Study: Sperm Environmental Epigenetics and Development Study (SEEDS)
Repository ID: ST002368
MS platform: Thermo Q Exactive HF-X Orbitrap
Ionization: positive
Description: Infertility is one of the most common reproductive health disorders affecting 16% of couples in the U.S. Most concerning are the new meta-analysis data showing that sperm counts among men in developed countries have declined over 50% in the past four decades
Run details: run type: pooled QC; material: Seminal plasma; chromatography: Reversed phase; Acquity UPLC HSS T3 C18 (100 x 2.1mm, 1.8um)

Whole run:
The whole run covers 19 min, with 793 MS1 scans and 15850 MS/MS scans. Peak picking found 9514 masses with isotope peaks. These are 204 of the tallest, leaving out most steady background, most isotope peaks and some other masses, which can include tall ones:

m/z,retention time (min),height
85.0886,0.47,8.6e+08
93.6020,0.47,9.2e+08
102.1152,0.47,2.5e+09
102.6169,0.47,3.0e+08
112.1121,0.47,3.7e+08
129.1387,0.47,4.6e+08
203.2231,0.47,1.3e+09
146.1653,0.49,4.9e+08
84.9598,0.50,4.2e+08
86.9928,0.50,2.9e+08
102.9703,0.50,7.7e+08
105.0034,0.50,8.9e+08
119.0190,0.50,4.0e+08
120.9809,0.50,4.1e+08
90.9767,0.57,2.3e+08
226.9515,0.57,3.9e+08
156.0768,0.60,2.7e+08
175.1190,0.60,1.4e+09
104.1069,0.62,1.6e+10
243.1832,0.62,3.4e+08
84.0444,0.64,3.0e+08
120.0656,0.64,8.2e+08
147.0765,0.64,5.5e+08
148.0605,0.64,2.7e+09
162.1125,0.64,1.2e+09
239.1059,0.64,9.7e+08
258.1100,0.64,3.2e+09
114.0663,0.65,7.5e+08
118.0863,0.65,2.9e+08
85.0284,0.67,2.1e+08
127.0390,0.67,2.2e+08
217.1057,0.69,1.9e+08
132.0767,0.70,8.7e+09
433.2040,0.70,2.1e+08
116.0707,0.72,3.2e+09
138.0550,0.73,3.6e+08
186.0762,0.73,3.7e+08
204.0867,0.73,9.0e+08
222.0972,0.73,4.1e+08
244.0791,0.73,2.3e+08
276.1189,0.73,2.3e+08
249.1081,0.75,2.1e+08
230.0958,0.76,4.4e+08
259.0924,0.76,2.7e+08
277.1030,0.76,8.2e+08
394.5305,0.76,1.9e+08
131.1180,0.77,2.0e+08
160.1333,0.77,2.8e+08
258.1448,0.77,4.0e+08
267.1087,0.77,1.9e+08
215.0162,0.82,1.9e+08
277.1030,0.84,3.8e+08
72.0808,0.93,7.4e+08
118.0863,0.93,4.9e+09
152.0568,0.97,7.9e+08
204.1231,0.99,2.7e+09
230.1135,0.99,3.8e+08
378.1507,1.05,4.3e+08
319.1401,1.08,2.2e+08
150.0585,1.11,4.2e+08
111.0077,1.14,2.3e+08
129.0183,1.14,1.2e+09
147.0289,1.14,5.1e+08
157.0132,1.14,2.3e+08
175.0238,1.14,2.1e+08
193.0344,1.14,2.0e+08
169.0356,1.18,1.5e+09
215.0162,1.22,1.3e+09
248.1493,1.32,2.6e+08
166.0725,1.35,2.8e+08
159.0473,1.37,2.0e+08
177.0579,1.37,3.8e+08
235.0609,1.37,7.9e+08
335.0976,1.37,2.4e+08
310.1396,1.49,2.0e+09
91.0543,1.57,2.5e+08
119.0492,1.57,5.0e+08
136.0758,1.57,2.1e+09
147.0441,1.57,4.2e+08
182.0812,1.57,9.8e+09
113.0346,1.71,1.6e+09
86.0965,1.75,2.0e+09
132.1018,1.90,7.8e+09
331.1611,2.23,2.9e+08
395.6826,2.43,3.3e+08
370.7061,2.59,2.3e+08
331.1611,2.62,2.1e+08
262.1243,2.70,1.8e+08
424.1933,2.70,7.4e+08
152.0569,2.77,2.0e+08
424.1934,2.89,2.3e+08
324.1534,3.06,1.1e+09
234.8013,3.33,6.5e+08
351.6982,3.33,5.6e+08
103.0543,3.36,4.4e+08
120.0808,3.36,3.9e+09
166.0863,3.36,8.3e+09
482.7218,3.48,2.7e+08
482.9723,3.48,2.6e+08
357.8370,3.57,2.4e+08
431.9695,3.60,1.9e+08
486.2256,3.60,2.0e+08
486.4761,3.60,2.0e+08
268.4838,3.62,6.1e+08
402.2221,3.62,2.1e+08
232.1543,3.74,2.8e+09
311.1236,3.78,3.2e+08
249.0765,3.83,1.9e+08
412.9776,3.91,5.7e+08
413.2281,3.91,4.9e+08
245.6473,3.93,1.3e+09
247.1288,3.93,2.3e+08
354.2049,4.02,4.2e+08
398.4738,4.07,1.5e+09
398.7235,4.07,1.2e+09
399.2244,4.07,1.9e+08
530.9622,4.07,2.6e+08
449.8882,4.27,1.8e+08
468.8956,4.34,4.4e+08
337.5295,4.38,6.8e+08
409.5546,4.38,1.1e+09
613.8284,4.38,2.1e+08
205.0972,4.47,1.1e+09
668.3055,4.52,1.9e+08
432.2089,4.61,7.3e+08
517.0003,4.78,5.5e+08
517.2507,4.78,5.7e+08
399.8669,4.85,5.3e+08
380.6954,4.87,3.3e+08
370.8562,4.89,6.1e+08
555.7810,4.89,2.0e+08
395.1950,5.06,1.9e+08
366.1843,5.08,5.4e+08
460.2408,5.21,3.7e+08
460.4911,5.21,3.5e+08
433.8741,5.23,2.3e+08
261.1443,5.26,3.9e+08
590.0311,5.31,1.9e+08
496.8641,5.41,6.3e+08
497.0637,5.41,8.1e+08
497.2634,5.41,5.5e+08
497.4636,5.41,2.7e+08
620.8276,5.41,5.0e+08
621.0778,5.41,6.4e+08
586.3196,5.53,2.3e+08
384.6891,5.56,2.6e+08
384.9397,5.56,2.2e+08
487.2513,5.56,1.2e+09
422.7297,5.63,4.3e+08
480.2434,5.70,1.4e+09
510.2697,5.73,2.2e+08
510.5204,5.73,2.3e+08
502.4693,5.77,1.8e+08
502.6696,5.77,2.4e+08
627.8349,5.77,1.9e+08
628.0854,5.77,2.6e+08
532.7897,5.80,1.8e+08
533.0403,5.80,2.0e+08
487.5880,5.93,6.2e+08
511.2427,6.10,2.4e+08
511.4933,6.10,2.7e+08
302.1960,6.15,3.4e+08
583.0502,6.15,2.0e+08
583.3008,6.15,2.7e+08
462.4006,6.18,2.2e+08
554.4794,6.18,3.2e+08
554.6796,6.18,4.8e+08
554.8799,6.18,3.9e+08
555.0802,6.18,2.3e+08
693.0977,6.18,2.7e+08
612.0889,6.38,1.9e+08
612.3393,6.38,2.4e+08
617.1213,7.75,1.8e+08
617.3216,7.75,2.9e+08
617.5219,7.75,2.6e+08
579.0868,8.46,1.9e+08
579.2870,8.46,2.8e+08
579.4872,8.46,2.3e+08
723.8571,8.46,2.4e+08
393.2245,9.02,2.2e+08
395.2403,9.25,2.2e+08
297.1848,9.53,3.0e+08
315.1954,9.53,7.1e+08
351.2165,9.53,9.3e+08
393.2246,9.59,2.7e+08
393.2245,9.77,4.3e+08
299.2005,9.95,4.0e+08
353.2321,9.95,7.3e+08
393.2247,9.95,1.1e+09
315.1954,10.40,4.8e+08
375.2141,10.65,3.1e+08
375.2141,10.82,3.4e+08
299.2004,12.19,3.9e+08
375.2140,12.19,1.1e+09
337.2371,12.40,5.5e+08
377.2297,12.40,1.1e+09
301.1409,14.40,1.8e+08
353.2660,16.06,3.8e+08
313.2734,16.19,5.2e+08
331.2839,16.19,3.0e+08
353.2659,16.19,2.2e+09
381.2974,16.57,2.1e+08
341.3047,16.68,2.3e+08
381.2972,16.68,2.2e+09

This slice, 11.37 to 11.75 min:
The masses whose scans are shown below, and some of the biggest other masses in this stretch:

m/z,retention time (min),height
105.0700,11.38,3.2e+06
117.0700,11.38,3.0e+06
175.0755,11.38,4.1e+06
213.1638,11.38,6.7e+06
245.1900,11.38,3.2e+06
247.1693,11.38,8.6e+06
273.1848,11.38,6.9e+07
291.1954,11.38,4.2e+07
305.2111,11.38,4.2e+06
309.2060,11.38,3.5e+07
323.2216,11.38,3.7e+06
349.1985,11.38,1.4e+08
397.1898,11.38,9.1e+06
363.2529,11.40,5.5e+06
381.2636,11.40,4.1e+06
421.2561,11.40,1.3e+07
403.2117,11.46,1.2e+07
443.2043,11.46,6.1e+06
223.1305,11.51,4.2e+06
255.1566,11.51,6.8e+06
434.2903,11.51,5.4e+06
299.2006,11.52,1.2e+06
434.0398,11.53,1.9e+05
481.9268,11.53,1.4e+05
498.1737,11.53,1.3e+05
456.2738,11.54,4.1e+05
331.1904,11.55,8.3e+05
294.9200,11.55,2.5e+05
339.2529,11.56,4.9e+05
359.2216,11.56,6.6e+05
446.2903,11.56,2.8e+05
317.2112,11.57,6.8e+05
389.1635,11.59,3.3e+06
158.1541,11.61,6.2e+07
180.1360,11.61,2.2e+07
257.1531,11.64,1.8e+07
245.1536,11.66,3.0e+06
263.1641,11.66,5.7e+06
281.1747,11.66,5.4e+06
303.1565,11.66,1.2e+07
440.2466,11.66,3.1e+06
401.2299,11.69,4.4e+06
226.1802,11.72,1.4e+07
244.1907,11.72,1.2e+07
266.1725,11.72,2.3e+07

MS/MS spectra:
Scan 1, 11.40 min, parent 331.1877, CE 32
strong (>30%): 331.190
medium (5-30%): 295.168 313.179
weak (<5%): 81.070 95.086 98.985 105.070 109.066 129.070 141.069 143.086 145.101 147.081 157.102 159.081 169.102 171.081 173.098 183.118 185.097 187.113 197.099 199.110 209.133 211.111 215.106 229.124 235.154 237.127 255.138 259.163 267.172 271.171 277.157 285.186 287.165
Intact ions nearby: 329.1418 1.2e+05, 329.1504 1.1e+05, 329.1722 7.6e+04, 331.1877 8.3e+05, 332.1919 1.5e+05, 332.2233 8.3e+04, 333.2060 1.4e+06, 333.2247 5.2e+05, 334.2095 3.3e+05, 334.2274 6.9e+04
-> Tentative composition C18H28NaO4+. Another ion of the same compound would help confirm this.
Peak formulas, by exact mass:
- m/z 331.190 C18H28NaO4+ (precursor)
- m/z 313.179 C18H26NaO3+ (H2O lost)
- m/z 267.172 C17H24NaO+ (CH2O2 + H2O lost)
- m/z 211.111 C15H15O+
- m/z 209.133 C16H17+
- m/z 199.110 C12H16NaO+ (C6H12O3 lost)
- m/z 187.113 C13H15O+
- m/z 171.081 C12H11O+
- m/z 169.102 C13H13+
- m/z 159.081 C11H11O+
- m/z 147.081 C10H11O+ (C8H17NaO3 lost)
- m/z 145.101 C11H13+ (C7H15NaO4 lost)
- m/z 143.086 C11H11+
- m/z 141.069 C11H9+
- m/z 129.070 C10H9+
- m/z 109.066 C7H9O+
- m/z 105.070 C8H9+
- m/z 95.086 C7H11+
- m/z 81.070 C6H9+

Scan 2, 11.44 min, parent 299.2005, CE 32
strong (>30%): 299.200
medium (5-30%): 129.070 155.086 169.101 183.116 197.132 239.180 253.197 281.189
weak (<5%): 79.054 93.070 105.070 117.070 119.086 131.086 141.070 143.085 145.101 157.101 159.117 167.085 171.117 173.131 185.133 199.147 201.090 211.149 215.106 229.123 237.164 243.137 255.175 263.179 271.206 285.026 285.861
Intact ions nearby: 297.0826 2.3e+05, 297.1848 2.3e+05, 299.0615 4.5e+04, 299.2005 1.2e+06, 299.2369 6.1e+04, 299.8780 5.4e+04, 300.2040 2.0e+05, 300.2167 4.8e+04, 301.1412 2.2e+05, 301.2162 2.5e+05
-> The ion is C20H27O2+.
Peak formulas, by exact mass:
- m/z 299.200 C20H27O2+ (precursor)
- m/z 271.206 C19H27O+ (CO lost)
- m/z 263.179 C20H23+ (2 H2O lost)
- m/z 255.175 C18H23O+ (C2H4O lost)
- m/z 239.180 C18H23+ (C2H4O2 lost)
- m/z 237.164 C18H21+ (C2H6O2 lost)
- m/z 229.123 C15H17O2+ (C5H10 lost)
- m/z 211.149 C16H19+ (C4H8O2 lost)
- m/z 201.090 C13H13O2+ (C7H14 lost)
- m/z 197.132 C15H17+ (C5H10O2 lost)
- m/z 185.133 C14H17+ (C6H10O2 lost)
- m/z 183.116 C14H15+ (C6H12O2 lost)
- m/z 171.117 C13H15+ (C7H12O2 lost)
- m/z 169.101 C13H13+ (C7H14O2 lost)
- m/z 167.085 C13H11+ (C7H16O2 lost)
- m/z 159.117 C12H15+ (C8H12O2 lost)
- m/z 157.101 C12H13+ (C8H14O2 lost)
- m/z 155.086 C12H11+ (C8H16O2 lost)
- m/z 145.101 C11H13+ (C9H14O2 lost)
- m/z 143.085 C11H11+ (C9H16O2 lost)
- m/z 141.070 C11H9+ (C9H18O2 lost)
- m/z 131.086 C10H11+ (C10H16O2 lost)
- m/z 129.070 C10H9+ (C10H18O2 lost)
- m/z 119.086 C9H11+ (C11H16O2 lost)
- m/z 117.070 C9H9+ (C11H18O2 lost)
- m/z 105.070 C8H9+ (C12H18O2 lost)
- m/z 93.070 C7H9+
- m/z 79.054 C6H7+

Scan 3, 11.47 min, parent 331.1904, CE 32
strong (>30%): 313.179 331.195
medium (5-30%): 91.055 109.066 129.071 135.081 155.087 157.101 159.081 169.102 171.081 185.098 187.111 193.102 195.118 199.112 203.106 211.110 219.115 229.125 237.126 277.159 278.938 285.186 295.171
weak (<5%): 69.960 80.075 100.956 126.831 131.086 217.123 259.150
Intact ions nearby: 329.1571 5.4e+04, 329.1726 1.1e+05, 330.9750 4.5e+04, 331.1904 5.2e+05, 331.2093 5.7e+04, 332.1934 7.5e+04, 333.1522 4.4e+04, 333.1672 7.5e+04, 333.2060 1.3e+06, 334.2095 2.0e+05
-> Mass differences fit H2O to 313.179, CH2O2 to 285.186, 3 H2O to 277.159. Fragments with one fitting formula: 169.102 C13H13+, 157.101 C12H13+, 135.081 C9H11O+, 131.086 C10H11+. No confident formula. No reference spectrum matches.

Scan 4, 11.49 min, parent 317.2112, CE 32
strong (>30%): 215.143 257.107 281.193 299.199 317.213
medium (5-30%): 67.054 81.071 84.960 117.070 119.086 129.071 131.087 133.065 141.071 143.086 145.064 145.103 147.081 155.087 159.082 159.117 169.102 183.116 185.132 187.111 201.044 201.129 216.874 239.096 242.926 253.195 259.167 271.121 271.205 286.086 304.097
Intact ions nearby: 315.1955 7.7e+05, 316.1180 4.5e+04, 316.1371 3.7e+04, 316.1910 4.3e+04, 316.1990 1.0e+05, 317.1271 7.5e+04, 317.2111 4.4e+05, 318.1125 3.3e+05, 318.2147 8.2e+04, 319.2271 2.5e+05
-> The ion is C20H29O3+.

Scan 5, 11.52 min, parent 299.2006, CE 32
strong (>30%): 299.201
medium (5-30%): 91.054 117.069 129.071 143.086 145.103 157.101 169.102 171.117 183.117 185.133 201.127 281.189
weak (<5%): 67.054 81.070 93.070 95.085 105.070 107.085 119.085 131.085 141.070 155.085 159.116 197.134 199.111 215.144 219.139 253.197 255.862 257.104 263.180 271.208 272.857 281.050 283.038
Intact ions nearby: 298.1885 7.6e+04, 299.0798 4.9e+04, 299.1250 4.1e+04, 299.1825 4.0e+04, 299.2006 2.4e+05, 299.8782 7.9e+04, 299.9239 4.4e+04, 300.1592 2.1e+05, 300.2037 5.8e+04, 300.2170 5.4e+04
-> The ion is C20H27O2+. The spectrum may be mixed.
Possible structures for C20H30O4 [M+H-2H2O]+ (probability):
- Prostaglandin J2, CCCCCC(O)C=CC1C(=O)C=CC1CC=CCCCC(=O)O 12%
- something else 88%
Peak formulas, by exact mass:
- m/z 299.201 C20H27O2+ (precursor)
- m/z 263.180 C20H23+ (2 H2O lost)
- m/z 219.139 C14H19O2+ (C6H8 lost)
- m/z 215.144 C15H19O+ (C5H8O lost)
- m/z 201.127 C14H17O+ (C6H10O lost)
- m/z 185.133 C14H17+ (C6H10O2 lost)
- m/z 183.117 C14H15+ (C6H12O2 lost)
- m/z 171.117 C13H15+ (C7H12O2 lost)
- m/z 169.102 C13H13+ (C7H14O2 lost)
- m/z 157.101 C12H13+ (C8H14O2 lost)
- m/z 143.086 C11H11+ (C9H16O2 lost)
- m/z 141.070 C11H9+ (C9H18O2 lost)
- m/z 131.085 C10H11+ (C10H16O2 lost)
- m/z 129.071 C10H9+ (C10H18O2 lost)
- m/z 119.085 C9H11+ (C11H16O2 lost)
- m/z 117.069 C9H9+ (C11H18O2 lost)
- m/z 107.085 C8H11+ (C12H16O2 lost)
- m/z 105.070 C8H9+ (C12H18O2 lost)
- m/z 95.085 C7H11+
- m/z 93.070 C7H9+
- m/z 91.054 C7H7+
- m/z 81.070 C6H9+
- m/z 67.054 C5H7+

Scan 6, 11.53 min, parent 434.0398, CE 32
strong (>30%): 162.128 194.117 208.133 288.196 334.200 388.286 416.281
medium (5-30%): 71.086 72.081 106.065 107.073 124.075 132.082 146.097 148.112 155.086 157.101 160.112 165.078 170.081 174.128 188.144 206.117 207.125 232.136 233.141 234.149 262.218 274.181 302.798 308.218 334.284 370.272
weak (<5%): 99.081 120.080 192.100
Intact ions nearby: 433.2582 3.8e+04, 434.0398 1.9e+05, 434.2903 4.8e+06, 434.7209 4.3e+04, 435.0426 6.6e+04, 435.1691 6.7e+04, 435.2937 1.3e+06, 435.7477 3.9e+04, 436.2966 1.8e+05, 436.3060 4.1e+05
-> Fragments with one fitting formula: 174.128 C12H16N+, 170.081 C8H12NO3+, 162.128 C11H16N+, 160.112 C11H14N+, 157.101 C12H13+, 155.086 C12H11+, 148.112 C10H14N+, 146.097 C10H12N+, 106.065 C7H8N+, 72.081 C4H10N+, 71.086 C5H11+. No confident formula. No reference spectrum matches. The spectrum may be mixed.

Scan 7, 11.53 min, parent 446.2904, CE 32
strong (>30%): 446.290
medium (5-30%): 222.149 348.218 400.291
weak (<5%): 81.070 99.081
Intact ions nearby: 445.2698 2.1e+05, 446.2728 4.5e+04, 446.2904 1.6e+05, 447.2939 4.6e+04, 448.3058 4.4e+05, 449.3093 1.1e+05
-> Tentative composition C26H40NO5+.
Peak formulas, by exact mass:
- m/z 446.290 C26H40NO5+ (precursor)
- m/z 348.218 C20H30NO4+ (C6H10O lost)
- m/z 222.149 C13H20NO2+
- m/z 99.081 C6H11O+
- m/z 81.070 C6H9+

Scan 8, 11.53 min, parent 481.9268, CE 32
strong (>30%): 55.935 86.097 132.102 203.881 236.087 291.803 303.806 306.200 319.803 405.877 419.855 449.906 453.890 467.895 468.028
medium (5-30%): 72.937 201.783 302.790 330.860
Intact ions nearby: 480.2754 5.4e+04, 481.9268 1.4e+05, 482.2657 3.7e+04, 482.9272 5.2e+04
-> Likely inorganic or metal-containing ion.

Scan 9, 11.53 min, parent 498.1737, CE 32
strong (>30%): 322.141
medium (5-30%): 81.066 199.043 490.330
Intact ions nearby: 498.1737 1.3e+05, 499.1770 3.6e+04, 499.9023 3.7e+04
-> Likely formula C24H29NO9 ([M+Na]+, ion C24H29NNaO9+). Another ion of the same compound would help confirm this.
Peak formulas, by exact mass:
- m/z 322.141 C18H21NNaO3+ (C6H8O6 lost)

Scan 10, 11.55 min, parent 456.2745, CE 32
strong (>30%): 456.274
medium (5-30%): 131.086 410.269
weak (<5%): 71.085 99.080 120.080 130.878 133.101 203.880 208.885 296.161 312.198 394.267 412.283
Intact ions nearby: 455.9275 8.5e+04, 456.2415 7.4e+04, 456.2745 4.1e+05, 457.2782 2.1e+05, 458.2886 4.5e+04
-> Likely formula C27H37NO5 ([M+H]+, ion C27H38NO5+).
Peak formulas, by exact mass:
- m/z 456.274 C27H38NO5+ (precursor)
- m/z 410.269 C26H36NO3+ (CH2O2 lost)
- m/z 296.161 C16H24O5+•
- m/z 133.101 C10H13+
- m/z 131.086 C10H11+
- m/z 99.080 C6H11O+
- m/z 71.085 C5H11+

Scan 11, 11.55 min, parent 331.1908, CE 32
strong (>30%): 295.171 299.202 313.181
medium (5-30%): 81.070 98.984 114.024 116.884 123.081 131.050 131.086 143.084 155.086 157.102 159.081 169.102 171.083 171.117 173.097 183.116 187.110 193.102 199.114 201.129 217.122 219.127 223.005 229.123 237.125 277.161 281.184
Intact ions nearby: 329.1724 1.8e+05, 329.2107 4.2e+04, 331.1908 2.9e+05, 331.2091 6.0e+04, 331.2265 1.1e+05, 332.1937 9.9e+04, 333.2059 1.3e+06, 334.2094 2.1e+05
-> The ion is C20H27O4+.
Peak formulas, by exact mass:
- m/z 313.181 C20H25O3+ (H2O lost)
- m/z 295.171 C20H23O2+ (2 H2O lost)
- m/z 229.123 C15H17O2+ (C5H10O2 lost)
- m/z 217.122 C14H17O2+ (C6H10O2 lost)
- m/z 183.116 C14H15+ (C6H12O4 lost)
- m/z 173.097 C12H13O+ (C8H14O3 lost)
- m/z 171.117 C13H15+ (C7H12O4 lost)
- m/z 169.102 C13H13+ (C7H14O4 lost)
- m/z 159.081 C11H11O+ (C9H16O3 lost)
- m/z 157.102 C12H13+ (C8H14O4 lost)
- m/z 155.086 C12H11+ (C8H16O4 lost)
- m/z 131.086 C10H11+
- m/z 131.050 C9H7O+
- m/z 123.081 C8H11O+
- m/z 81.070 C6H9+

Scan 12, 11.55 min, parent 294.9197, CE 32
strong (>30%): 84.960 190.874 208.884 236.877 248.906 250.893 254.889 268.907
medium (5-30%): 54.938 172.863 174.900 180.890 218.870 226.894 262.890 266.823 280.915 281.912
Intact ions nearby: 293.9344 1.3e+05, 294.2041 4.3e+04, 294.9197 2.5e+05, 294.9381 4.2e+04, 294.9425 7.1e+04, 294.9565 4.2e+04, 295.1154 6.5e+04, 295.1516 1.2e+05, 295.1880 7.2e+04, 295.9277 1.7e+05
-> Likely inorganic or metal-containing ion. The spectrum may be mixed.

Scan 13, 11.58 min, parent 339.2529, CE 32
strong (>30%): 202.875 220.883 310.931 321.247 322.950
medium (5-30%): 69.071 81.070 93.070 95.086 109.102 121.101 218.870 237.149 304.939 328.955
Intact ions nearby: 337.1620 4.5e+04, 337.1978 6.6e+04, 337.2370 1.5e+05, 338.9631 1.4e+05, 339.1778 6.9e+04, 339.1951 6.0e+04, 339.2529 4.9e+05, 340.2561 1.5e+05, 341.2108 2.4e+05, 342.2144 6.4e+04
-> Tentative composition C20H35O4+.

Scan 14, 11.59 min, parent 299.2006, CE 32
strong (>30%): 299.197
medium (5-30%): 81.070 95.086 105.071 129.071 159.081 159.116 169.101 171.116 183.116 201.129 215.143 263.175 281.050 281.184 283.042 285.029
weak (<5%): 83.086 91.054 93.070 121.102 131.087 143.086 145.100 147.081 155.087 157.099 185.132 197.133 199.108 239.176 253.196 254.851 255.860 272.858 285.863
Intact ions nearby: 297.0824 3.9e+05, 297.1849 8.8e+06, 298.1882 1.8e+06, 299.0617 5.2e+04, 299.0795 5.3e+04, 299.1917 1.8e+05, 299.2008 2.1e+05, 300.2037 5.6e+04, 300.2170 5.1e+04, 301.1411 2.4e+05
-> Fragments with one fitting formula: 169.101 C13H13+, 143.086 C11H11+, 121.102 C9H13+, 95.086 C7H11+, 93.070 C7H9+, 91.054 C7H7+, 83.086 C6H11+, 81.070 C6H9+. No confident formula. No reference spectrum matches. The spectrum may be mixed.

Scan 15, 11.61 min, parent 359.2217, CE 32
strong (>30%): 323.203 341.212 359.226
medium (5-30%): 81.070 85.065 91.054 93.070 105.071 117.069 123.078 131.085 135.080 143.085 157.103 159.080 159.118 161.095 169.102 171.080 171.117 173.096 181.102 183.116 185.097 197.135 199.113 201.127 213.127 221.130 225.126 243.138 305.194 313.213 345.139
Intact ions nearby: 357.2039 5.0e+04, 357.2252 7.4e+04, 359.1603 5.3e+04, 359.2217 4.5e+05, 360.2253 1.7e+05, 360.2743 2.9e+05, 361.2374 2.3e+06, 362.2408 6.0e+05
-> Mass differences fit H2O to 341.212. Fragments with one fitting formula: 171.117 C13H15+, 93.070 C7H9+, 91.054 C7H7+, 85.065 C5H9O+, 81.070 C6H9+. No confident formula. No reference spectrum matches.

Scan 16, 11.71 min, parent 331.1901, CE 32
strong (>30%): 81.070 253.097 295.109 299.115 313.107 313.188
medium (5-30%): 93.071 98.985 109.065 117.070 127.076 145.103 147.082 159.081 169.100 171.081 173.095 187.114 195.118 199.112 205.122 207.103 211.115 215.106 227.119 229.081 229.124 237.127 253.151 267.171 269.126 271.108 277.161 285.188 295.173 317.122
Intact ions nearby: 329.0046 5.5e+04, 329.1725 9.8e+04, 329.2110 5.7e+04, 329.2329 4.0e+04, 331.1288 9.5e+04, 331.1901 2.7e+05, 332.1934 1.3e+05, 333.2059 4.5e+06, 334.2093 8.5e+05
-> The ion is C20H27O4+. Much of the strong signal is not assigned to this ion.

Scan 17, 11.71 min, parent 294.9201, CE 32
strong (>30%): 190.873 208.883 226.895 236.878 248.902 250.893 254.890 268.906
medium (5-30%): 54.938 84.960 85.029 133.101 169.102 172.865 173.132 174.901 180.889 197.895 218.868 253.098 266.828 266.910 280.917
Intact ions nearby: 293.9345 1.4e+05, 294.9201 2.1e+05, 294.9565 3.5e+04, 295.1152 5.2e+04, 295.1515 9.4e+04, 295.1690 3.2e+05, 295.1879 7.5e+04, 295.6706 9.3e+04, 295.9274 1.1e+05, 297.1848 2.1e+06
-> Likely inorganic or metal-containing ion. The spectrum may be mixed.

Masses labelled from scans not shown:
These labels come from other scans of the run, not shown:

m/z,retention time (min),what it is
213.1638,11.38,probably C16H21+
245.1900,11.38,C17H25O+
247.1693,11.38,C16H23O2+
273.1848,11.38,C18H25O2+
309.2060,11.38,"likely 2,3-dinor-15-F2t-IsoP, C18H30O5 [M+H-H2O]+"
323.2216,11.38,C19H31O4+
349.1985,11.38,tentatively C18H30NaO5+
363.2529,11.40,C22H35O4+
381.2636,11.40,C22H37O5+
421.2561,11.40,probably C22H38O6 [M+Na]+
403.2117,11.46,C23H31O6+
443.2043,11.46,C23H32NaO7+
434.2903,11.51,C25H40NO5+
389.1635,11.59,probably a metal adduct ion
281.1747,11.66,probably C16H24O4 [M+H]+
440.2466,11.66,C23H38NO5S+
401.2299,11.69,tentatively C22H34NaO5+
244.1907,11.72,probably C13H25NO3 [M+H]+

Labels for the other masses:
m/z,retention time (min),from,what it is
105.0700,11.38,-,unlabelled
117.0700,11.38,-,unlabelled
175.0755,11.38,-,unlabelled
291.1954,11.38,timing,"probably [M+H-2H2O]+ of the molecule that gives 309.2060 (likely 2,3-dinor-15-F2t-IsoP)"
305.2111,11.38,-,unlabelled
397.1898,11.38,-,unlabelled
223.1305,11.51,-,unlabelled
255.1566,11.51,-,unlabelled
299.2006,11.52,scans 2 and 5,C20H27O2+
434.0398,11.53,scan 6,unlabelled
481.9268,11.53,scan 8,probably an inorganic or metal-containing ion
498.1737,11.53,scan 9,probably C24H29NO9 [M+Na]+
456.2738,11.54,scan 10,probably C27H37NO5 [M+H]+
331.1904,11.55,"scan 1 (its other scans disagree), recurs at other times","tentatively C18H28NaO4+ (perhaps background, or a peak's tail)"
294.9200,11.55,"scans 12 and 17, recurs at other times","probably an inorganic or metal-containing ion (perhaps background, or a peak's tail)"
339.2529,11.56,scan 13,tentatively C20H35O4+
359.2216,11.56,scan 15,unlabelled
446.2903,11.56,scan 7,tentatively C26H40NO5+
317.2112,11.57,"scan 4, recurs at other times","probably C20H29O3+ (perhaps background, or a peak's tail)"
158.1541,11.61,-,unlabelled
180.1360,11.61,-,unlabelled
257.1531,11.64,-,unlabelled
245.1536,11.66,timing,probably [M+H-2H2O]+ of the molecule that gives 281.1747 (C16H24O4)
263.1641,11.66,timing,probably [M+H-H2O]+ of the molecule that gives 281.1747 (C16H24O4)
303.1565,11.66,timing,probably [M+Na]+ of the molecule that gives 281.1747 (C16H24O4)
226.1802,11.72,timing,probably [M+H-H2O]+ of the molecule that gives 244.1907 (C13H25NO3)
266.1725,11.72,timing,probably [M+Na]+ of the molecule that gives 244.1907 (C13H25NO3)

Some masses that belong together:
- At 11.38 min, 2 masses probably come from one molecule, likely 2,3-dinor-15-F2t-IsoP (C18H30O5): 309.2060 [M+H-H2O]+ and 291.1954 [M+H-2H2O]+.
- At 11.66 min, 4 masses probably come from one molecule, C16H24O4: 281.1747 [M+H]+, 303.1565 [M+Na]+, 263.1641 [M+H-H2O]+ and 245.1536 [M+H-2H2O]+.
- At 11.72 min, 3 masses probably come from one molecule, C13H25NO3: 244.1907 [M+H]+, 266.1725 [M+Na]+ and 226.1802 [M+H-H2O]+.